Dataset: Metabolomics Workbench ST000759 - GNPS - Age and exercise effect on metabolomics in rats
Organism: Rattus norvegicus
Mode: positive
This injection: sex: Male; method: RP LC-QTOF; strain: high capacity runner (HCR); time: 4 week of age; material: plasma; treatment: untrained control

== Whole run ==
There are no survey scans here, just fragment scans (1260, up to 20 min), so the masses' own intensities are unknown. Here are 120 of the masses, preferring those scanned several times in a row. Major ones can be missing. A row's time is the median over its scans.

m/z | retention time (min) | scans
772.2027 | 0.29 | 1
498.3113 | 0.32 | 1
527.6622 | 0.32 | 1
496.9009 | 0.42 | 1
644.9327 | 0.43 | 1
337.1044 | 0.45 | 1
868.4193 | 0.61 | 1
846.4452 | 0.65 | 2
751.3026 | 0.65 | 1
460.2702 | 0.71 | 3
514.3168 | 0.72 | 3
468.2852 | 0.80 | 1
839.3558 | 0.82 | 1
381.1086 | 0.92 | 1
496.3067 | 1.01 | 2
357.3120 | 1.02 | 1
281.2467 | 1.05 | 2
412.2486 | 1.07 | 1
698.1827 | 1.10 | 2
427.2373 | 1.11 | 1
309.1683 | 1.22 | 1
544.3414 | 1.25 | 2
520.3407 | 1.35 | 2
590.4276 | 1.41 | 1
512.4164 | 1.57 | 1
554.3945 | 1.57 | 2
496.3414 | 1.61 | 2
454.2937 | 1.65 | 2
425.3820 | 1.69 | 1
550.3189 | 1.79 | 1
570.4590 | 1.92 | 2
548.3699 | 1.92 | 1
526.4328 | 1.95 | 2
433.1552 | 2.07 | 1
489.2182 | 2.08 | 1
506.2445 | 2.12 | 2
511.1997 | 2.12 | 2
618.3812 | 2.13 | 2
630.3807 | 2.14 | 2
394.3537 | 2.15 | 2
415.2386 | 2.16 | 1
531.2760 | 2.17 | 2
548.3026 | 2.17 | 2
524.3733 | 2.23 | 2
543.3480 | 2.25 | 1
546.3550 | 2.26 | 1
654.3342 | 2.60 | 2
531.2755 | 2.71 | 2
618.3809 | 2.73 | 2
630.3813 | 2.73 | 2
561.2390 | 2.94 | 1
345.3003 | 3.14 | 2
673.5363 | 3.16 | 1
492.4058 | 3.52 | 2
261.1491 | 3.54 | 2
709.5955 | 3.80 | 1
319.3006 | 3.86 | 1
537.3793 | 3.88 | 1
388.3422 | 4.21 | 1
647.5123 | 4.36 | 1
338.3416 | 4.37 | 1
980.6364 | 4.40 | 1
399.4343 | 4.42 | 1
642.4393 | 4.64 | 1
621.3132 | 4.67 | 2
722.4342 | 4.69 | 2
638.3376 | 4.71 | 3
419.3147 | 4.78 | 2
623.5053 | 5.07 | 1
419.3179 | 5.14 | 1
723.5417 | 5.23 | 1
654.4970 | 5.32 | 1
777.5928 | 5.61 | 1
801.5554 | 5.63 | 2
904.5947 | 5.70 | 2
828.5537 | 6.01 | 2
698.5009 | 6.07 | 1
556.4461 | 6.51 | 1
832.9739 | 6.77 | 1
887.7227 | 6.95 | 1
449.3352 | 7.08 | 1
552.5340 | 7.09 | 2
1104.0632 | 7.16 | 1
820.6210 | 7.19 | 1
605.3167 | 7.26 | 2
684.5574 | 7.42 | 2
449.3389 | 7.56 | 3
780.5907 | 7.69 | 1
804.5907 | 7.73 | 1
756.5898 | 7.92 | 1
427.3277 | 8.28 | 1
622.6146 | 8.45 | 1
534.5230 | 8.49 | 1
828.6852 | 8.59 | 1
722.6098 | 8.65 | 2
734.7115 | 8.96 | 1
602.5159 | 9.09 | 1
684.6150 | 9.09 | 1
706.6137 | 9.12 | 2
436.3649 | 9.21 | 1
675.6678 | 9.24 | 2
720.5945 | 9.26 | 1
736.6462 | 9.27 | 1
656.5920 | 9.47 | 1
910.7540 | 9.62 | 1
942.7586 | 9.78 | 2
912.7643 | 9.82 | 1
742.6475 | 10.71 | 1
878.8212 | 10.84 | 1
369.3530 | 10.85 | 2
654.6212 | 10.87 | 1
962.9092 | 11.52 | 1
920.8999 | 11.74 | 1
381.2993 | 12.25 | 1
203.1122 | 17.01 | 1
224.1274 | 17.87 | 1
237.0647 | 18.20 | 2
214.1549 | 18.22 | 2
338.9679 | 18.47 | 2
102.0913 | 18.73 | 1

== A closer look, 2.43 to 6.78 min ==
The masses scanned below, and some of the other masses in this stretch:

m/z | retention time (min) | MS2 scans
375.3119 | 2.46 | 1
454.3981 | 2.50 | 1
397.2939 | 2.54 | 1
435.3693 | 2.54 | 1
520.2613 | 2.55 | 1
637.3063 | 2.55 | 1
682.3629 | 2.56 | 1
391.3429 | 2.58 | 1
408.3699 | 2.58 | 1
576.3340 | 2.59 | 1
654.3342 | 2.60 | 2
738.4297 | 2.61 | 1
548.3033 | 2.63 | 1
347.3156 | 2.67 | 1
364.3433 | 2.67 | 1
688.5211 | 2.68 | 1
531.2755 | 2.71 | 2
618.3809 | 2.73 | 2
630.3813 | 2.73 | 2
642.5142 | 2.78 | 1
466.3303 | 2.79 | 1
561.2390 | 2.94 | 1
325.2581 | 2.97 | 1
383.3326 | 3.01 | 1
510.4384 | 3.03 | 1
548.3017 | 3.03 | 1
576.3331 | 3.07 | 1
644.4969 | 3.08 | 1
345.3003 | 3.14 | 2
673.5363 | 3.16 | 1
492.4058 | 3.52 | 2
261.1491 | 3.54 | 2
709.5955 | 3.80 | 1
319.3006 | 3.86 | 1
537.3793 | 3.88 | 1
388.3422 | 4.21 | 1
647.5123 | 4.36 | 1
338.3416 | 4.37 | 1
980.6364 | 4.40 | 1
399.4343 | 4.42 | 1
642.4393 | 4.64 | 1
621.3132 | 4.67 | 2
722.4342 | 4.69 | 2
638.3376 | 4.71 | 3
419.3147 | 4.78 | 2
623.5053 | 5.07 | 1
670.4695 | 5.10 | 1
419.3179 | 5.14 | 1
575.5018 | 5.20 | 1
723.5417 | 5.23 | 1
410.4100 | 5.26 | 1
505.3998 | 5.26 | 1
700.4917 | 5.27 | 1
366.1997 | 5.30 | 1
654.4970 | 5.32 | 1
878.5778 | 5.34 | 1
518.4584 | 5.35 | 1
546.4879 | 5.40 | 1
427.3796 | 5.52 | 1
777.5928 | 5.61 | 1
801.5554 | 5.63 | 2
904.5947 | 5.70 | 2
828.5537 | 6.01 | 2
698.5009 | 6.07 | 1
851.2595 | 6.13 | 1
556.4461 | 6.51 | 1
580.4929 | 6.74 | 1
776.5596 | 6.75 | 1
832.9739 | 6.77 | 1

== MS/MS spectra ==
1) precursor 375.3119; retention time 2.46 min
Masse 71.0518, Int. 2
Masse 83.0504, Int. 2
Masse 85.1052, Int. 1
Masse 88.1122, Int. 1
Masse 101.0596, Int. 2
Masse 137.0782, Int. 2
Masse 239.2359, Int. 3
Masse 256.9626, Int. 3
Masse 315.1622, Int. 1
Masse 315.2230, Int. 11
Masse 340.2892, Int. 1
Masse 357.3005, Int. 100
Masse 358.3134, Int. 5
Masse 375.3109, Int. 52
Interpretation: Neutral losses: H2O to 357.3005. Candidate ion formulas, none certain: C21H43O5+, score 0.80; C22H39N4O+, score 0.20. The first would be C21H42O5 as [M+H]+. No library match.

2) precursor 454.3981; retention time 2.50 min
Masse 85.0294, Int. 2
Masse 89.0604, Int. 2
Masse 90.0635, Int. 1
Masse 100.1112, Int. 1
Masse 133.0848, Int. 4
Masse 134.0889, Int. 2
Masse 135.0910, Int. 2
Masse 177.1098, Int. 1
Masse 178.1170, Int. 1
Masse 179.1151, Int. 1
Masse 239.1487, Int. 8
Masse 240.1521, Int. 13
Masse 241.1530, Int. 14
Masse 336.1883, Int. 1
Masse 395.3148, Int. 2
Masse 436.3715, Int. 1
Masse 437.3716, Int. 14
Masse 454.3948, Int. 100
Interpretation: Neutral losses: NH3 to 437.3716. Small ions: 100.1112 C6H14N+, 89.0604 C4H9O2+, 85.0294 C4H5O2+. Often a marker: 89.0604 (polyethylene glycol unit); isomers are possible. No formula scored well. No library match.

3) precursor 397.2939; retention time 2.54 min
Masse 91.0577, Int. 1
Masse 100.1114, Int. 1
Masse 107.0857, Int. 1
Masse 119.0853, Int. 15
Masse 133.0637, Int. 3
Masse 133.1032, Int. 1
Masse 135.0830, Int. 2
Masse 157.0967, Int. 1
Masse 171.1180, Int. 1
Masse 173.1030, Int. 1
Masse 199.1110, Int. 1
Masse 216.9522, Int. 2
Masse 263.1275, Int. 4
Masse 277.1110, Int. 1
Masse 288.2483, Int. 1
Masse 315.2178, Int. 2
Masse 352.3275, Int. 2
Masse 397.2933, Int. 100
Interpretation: Ion C21H42NaO5+, likely [M+Na]+ of C21H42O5; structure open. This ion alone may not settle the call.
Assigned peaks:
- 397.2933 precursor
- 171.1180 C13H15+
- 119.0853 C9H11+
- 107.0857 C8H11+

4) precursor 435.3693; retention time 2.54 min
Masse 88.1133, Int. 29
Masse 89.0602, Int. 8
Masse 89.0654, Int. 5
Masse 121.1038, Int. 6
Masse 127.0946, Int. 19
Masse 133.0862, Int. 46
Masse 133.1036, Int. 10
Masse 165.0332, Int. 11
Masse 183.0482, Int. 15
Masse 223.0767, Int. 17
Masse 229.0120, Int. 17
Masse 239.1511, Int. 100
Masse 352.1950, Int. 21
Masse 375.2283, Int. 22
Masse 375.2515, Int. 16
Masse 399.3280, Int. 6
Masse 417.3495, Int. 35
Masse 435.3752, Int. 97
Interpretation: Tentative composition C24H51O6+.

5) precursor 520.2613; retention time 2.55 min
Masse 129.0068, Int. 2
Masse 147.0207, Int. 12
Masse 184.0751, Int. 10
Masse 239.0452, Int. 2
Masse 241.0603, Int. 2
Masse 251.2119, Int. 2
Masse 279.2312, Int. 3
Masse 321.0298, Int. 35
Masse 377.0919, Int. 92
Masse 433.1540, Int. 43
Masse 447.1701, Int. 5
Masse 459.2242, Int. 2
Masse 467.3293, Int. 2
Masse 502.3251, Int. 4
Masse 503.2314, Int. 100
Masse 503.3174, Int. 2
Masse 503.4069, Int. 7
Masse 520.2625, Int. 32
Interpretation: Neutral losses: NH3 to 503.2314. Candidate ion formulas, none certain: C28H39N3NaO3S+, score 0.16; C30H35FN3O4+, score 0.12. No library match.

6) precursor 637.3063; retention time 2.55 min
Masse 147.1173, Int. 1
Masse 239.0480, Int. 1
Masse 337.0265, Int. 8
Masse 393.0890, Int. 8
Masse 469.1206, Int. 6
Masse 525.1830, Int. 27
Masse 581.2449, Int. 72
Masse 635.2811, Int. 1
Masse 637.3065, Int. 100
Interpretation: Tentative composition C33H51O8P2+. This ion alone may not settle the call.
Assigned peaks:
- 637.3065 precursor
- 581.2449 C29H43O8P2+ loss of C4H8
- 525.1830 C25H35O8P2+ loss of C8H16
- 469.1206 C21H27O8P2+ loss of C12H24
- 393.0890 C15H23O8P2+

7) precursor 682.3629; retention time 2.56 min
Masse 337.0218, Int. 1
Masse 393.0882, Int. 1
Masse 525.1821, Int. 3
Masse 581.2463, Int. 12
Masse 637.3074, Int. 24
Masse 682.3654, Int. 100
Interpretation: Neutral losses: C2H7N to 637.3074. Candidate ion formulas, none certain: C31H56NO15+, score 0.17. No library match.

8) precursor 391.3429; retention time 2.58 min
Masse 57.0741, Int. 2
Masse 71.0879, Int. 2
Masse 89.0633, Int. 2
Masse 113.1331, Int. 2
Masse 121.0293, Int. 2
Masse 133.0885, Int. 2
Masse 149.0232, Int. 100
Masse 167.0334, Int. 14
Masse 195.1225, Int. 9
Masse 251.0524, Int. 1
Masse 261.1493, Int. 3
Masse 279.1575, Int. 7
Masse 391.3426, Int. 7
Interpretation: Tentative composition C22H47O5+. The call may need more than this one scan.

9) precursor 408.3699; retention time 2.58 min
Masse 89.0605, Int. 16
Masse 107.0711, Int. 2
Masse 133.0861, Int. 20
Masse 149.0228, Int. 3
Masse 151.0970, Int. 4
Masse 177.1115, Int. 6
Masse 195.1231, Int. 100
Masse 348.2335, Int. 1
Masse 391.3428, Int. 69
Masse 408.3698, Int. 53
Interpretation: [M+NH4]+ of C22H46O5; a weak lead is 2-[2-[2-(2-tetradecoxyethoxy)ethoxy]ethoxy]ethanol, CCCCCCCCCCCCCCOCCOCCOCCOCCO or something close to it. Likely class: Organooxygen compounds.
Assigned peaks:
- 408.3698 precursor
- 391.3428 C22H47O5+ loss of NH3
- 195.1231 C8H19O5+

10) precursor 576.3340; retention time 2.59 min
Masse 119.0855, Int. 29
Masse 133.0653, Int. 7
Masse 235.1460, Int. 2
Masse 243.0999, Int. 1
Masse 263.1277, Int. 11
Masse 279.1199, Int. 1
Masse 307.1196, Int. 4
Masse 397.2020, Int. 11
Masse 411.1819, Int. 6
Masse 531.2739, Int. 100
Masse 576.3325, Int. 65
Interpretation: Neutral losses: C2H7N to 531.2739. Small ions: 119.0855 C9H11+. No formula scored well. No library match.

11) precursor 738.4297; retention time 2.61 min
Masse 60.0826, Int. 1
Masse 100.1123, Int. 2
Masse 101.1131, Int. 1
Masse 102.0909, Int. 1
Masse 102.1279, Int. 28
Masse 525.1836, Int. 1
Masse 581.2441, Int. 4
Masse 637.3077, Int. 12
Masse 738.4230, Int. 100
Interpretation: Small ions: 102.1279 C6H16N+, 100.1123 C6H14N+. Candidate ion formulas, none certain: C35H64NO15+, score 0.29. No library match.

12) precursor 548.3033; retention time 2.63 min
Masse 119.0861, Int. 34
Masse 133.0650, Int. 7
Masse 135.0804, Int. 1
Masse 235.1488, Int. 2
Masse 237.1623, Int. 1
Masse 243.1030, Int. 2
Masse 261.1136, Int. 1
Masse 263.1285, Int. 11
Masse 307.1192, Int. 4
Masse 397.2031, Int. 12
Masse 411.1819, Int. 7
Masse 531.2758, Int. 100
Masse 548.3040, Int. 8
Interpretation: Ion C33H42NO6+, likely [M+NH4]+ of C33H38O6; structure open.
Assigned peaks:
- 548.3040 precursor
- 531.2758 C33H39O6+ loss of NH3
- 411.1819 C24H27O6+ loss of C9H15N
- 397.2031 C24H29O5+ loss of C9H13NO
- 307.1192 C16H19O6+
- 263.1285 C15H19O4+
- 133.0650 C9H9O+
- 119.0861 C9H11+

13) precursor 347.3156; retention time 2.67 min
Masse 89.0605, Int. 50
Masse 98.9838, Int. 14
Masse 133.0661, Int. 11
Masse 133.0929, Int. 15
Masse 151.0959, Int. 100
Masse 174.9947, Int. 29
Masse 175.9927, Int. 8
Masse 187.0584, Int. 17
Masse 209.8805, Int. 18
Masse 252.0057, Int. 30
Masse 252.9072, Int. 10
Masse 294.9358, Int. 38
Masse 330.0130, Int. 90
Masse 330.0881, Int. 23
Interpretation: [M+H]+ of C20H42O4; a weak lead is 2-[2-(2-tetradecoxyethoxy)ethoxy]ethanol, CCCCCCCCCCCCCCOCCOCCOCCO or something close to it.

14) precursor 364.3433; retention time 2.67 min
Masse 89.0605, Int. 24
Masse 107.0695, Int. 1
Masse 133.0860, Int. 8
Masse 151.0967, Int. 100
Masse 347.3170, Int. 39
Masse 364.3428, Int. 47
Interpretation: Comes out with scan 13, and together they fit one molecule, C20H42O4, as [M+H]+ there and [M+NH4]+ here. [M+NH4]+ of C20H42O4; probably 2-[2-(2-tetradecoxyethoxy)ethoxy]ethanol, CCCCCCCCCCCCCCOCCOCCOCCO or a near isomer. Likely class: Organooxygen compounds.
Assigned peaks:
- 364.3428 precursor
- 347.3170 C20H43O4+ loss of NH3
- 151.0967 C6H15O4+

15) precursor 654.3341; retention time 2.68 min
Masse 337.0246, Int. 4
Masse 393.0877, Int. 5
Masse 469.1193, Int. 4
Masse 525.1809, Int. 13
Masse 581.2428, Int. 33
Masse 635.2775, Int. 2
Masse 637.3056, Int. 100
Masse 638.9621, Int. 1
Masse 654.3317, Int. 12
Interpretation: [M+NH4]+ of C33H50O8P2; best candidate, uncertain: CC(C)(C)c1ccc(OP2(=O)OCC3(CO2)COP(=O)(Oc2ccc(C(C)(C)C)cc2C(C)(C)C)OC3)c(C(C)(C)C)c1.
Structure candidates for C33H50O8P2 [M+NH4]+, most likely first:
- CC(C)(C)c1ccc(OP2(=O)OCC3(CO2)COP(=O)(Oc2ccc(C(C)(C)C)cc2C(C)(C)C)OC3)c(C(C)(C)C)c1: 0.63
- something else: 0.37
Assigned peaks:
- 654.3317 precursor
- 637.3056 C33H51O8P2+ loss of NH3
- 581.2428 C29H43O8P2+ loss of C4H11N
- 525.1809 C25H35O8P2+ loss of C8H19N
- 393.0877 C15H23O8P2+

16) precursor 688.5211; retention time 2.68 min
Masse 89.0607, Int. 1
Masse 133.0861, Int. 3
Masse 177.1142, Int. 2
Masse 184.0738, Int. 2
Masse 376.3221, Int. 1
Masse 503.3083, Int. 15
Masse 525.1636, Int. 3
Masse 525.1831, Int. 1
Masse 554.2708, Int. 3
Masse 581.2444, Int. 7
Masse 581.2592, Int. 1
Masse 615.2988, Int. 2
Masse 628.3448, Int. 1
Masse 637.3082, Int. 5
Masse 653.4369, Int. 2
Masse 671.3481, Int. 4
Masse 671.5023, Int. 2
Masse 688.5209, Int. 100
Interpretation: Tentative composition C34H74NO12+. The call may need more than this one scan.

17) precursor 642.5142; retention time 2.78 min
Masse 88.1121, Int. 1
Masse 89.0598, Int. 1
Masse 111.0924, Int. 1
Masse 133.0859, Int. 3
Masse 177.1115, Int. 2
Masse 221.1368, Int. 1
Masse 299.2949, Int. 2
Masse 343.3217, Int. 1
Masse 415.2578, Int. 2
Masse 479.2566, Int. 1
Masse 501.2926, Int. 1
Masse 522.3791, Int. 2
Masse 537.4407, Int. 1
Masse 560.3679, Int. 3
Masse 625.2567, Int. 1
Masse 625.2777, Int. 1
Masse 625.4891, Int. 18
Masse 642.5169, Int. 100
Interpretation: [M+NH4]+ of C33H68O10; a weak lead is CCCCCCCCCCCCCCCOCCOCCOCCOCCOCCOCCOCCOCCOCCO or something close to it.
Assigned peaks:
- 642.5169 precursor
- 625.4891 C33H69O10+ loss of NH3
- 343.3217 C21H43O3+
- 299.2949 C19H39O2+
- 177.1115 C8H17O4+
- 133.0859 C6H13O3+
- 89.0598 C4H9O2+

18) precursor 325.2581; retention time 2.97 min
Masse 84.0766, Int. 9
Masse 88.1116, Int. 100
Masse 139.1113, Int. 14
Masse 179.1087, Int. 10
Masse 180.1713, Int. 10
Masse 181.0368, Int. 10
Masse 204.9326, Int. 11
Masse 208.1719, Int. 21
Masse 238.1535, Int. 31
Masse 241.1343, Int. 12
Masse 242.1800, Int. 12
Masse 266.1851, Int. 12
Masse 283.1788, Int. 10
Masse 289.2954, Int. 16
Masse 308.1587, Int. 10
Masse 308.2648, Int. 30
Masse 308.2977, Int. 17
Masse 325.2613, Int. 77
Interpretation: Neutral losses: C3H9N to 266.1851. Small ions: 88.1116 C5H14N+. No formula scored well. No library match.

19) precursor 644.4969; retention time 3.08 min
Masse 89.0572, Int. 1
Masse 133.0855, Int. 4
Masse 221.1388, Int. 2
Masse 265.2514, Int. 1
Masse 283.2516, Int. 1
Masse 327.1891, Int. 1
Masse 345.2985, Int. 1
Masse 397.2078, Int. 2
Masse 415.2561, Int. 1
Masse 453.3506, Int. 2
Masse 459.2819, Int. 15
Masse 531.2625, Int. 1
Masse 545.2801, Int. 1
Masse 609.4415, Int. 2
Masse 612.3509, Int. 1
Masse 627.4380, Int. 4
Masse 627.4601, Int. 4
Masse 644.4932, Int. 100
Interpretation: Tentative composition C32H70NO11+.
Structure candidates for C32H66O11 [M+NH4]+, most likely first:
- CCCCCCCCCCCCOCCOCCOCCOCCOCCOCCOCCOCCOCCOCCO: 0.40
- something else: 0.60
Assigned peaks:
- 644.4932 precursor
- 459.2819 C20H43O11+ loss of C12H27N
- 415.2561 C18H39O10+
- 345.2985 C20H41O4+
- 265.2514 C18H33O+
- 221.1388 C10H21O5+
- 133.0855 C6H13O3+

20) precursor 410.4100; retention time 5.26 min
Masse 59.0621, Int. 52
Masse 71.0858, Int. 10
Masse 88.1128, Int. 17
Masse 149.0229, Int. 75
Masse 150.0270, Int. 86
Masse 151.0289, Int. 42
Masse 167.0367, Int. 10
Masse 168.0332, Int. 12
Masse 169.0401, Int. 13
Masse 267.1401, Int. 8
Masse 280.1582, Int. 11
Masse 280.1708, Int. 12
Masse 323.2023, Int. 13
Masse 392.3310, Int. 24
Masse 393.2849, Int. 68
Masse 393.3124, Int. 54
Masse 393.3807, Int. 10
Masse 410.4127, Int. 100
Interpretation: Small ions: 88.1128 C5H14N+, 71.0858 C5H11+. No formula scored well. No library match.

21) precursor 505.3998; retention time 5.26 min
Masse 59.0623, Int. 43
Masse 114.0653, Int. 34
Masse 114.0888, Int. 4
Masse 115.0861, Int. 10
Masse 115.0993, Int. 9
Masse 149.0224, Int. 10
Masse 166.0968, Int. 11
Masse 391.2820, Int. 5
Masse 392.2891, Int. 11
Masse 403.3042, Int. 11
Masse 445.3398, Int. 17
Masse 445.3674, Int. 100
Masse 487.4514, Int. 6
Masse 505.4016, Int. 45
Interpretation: Small ions: 115.0861 C5H11N2O+, 114.0653 C4H8N3O+. No formula scored well. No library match.

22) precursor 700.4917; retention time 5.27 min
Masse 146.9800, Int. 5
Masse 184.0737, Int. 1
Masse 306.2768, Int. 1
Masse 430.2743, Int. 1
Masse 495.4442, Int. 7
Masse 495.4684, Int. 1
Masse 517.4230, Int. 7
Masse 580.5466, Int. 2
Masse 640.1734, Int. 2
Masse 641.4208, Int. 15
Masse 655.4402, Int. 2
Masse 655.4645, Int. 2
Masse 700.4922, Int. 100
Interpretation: Tentatively the lipid PC 28:0 (C36H72NO8P, [M+Na]+).
Assigned peaks:
- 700.4922 precursor
- 655.4645 C35H69NaO7P+ loss of CH3NO
- 641.4208 C33H63NaO8P+ loss of C3H9N
- 430.2743 C22H41NO5P+
- 306.2768 C18H37NNaO+

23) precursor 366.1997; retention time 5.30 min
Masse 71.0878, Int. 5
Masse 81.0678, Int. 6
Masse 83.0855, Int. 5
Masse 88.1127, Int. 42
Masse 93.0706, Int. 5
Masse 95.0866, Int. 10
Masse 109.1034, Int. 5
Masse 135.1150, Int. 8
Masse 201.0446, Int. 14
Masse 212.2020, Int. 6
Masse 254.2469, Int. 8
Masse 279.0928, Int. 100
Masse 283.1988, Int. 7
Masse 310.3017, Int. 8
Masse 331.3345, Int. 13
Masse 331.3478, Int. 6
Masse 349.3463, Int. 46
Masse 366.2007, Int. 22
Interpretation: Small ions: 95.0866 C7H11+, 93.0706 C7H9+, 88.1127 C5H14N+, 83.0855 C6H11+. No formula scored well. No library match.

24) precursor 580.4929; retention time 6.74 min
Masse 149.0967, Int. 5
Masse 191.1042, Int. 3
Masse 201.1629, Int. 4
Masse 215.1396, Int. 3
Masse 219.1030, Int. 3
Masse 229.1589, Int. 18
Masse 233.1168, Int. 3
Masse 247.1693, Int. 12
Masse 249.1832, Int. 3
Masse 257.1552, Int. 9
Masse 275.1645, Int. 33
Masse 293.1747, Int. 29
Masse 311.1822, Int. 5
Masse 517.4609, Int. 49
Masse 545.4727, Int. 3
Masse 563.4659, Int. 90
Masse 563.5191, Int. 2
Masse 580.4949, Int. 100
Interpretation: Ion C35H66NO5+, likely [M+NH4]+ of C35H62O5; structure open.
Assigned peaks:
- 580.4949 precursor
- 563.4659 C35H63O5+ loss of NH3
- 517.4609 C34H61O3+ loss of CH5NO2
- 293.1747 C17H25O4+
- 275.1645 C17H23O3+
- 257.1552 C17H21O2+
- 247.1693 C16H23O2+
- 229.1589 C16H21O+
- 201.1629 C15H21+
- 149.0967 C10H13O+

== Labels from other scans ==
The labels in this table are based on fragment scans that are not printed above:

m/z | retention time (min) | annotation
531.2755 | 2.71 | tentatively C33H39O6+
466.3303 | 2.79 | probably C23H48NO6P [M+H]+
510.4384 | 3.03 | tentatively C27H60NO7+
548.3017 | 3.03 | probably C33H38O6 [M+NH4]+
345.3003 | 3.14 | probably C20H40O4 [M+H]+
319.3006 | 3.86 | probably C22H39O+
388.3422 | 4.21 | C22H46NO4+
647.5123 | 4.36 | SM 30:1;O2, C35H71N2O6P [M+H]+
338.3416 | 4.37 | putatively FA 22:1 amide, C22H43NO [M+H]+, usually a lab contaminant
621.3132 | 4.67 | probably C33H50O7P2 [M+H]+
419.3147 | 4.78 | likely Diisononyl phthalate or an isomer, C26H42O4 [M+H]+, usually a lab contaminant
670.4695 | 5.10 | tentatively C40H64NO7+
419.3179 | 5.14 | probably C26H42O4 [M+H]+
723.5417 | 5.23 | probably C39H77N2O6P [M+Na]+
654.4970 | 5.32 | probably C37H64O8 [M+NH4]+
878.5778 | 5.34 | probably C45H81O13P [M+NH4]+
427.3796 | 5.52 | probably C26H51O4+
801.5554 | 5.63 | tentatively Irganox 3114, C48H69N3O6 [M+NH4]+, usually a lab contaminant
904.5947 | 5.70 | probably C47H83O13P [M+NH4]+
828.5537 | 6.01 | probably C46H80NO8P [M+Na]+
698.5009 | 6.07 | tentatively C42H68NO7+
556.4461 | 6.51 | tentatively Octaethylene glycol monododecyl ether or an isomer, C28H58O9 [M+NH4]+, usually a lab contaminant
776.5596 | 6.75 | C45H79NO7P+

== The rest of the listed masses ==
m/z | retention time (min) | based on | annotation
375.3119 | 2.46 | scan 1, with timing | probably [M+H]+ of the molecule that gives 397.2939 (C21H42O5)
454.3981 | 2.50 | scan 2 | not assigned
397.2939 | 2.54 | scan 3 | probably C21H42O5 [M+Na]+
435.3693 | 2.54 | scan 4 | tentatively C24H51O6+
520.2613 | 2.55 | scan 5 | not assigned
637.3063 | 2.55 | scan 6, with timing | probably [M+H]+ of the molecule that gives 654.3342 (C33H50O8P2), usually a lab contaminant
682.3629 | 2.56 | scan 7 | not assigned
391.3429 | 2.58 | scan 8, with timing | probably [M+H]+ of the molecule that gives 408.3699 (C22H46O5), usually a lab contaminant
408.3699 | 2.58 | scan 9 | tentatively 2-[2-[2-(2-tetradecoxyethoxy)ethoxy]ethoxy]ethanol or an isomer, C22H46O5 [M+NH4]+, usually a lab contaminant
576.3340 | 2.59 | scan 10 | not assigned
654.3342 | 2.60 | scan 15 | tentatively CC(C)(C)c1ccc(OP2(=O)OCC3(CO2)COP(=O)(Oc2ccc(C(C)(C)C)cc2C(C)(C)C)OC3)c(C(C)(C)C)c1, C33H50O8P2 [M+NH4]+, usually a lab contaminant
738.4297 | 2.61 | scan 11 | not assigned
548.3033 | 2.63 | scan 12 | probably C33H38O6 [M+NH4]+
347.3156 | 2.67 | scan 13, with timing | probably [M+H]+ of the molecule that gives 364.3433 (likely 2-[2-(2-tetradecoxyethoxy)ethoxy]ethanol or an isomer), usually a lab contaminant
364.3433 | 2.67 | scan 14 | likely 2-[2-(2-tetradecoxyethoxy)ethoxy]ethanol or an isomer, C20H42O4 [M+NH4]+, usually a lab contaminant
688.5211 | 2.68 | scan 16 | tentatively C34H74NO12+
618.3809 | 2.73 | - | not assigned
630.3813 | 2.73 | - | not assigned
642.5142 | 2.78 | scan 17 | tentatively CCCCCCCCCCCCCCCOCCOCCOCCOCCOCCOCCOCCOCCOCCO or an isomer, C33H68O10 [M+NH4]+, usually a lab contaminant
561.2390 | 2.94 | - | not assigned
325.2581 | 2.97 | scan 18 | not assigned
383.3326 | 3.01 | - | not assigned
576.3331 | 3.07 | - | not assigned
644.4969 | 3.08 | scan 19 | tentatively C32H70NO11+
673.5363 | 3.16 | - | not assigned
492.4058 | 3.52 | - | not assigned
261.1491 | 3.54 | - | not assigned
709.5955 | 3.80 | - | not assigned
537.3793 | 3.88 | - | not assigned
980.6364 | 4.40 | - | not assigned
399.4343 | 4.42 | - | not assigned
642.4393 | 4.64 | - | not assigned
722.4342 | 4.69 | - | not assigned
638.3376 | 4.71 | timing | probably [M+NH4]+ of the molecule that gives 621.3132 (C33H50O7P2)
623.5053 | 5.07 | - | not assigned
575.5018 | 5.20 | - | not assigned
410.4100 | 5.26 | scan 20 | not assigned
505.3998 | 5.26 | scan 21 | not assigned
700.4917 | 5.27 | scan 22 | tentatively PC 28:0, C36H72NO8P [M+Na]+
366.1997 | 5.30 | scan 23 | not assigned
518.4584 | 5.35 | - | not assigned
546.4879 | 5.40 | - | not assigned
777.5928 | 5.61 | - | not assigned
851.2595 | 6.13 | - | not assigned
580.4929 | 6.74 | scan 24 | probably C35H62O5 [M+NH4]+
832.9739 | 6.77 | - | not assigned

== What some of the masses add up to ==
- At 2.54 min, 2 masses probably come from one molecule, C21H42O5: 397.2939 [M+Na]+ and 375.3119 [M+H]+.
- At 2.58 min, 2 masses probably come from one molecule, tentatively 2-[2-[2-(2-tetradecoxyethoxy)ethoxy]ethoxy]ethanol or an isomer (C22H46O5), usually a lab contaminant: 408.3699 [M+NH4]+ and 391.3429 [M+H]+.
- At 2.60 min, 2 masses probably come from one molecule, tentatively CC(C)(C)c1ccc(OP2(=O)OCC3(CO2)COP(=O)(Oc2ccc(C(C)(C)C)cc2C(C)(C)C)OC3)c(C(C)(C)C)c1 (C33H50O8P2), usually a lab contaminant: 654.3342 [M+NH4]+ and 637.3063 [M+H]+.
- At 2.67 min, 2 masses probably come from one molecule, likely 2-[2-(2-tetradecoxyethoxy)ethoxy]ethanol or an isomer (C20H42O4), usually a lab contaminant: 364.3433 [M+NH4]+ and 347.3156 [M+H]+.
- At 4.67 min, 2 masses probably come from one molecule, C33H50O7P2: 621.3132 [M+H]+ and 638.3376 [M+NH4]+.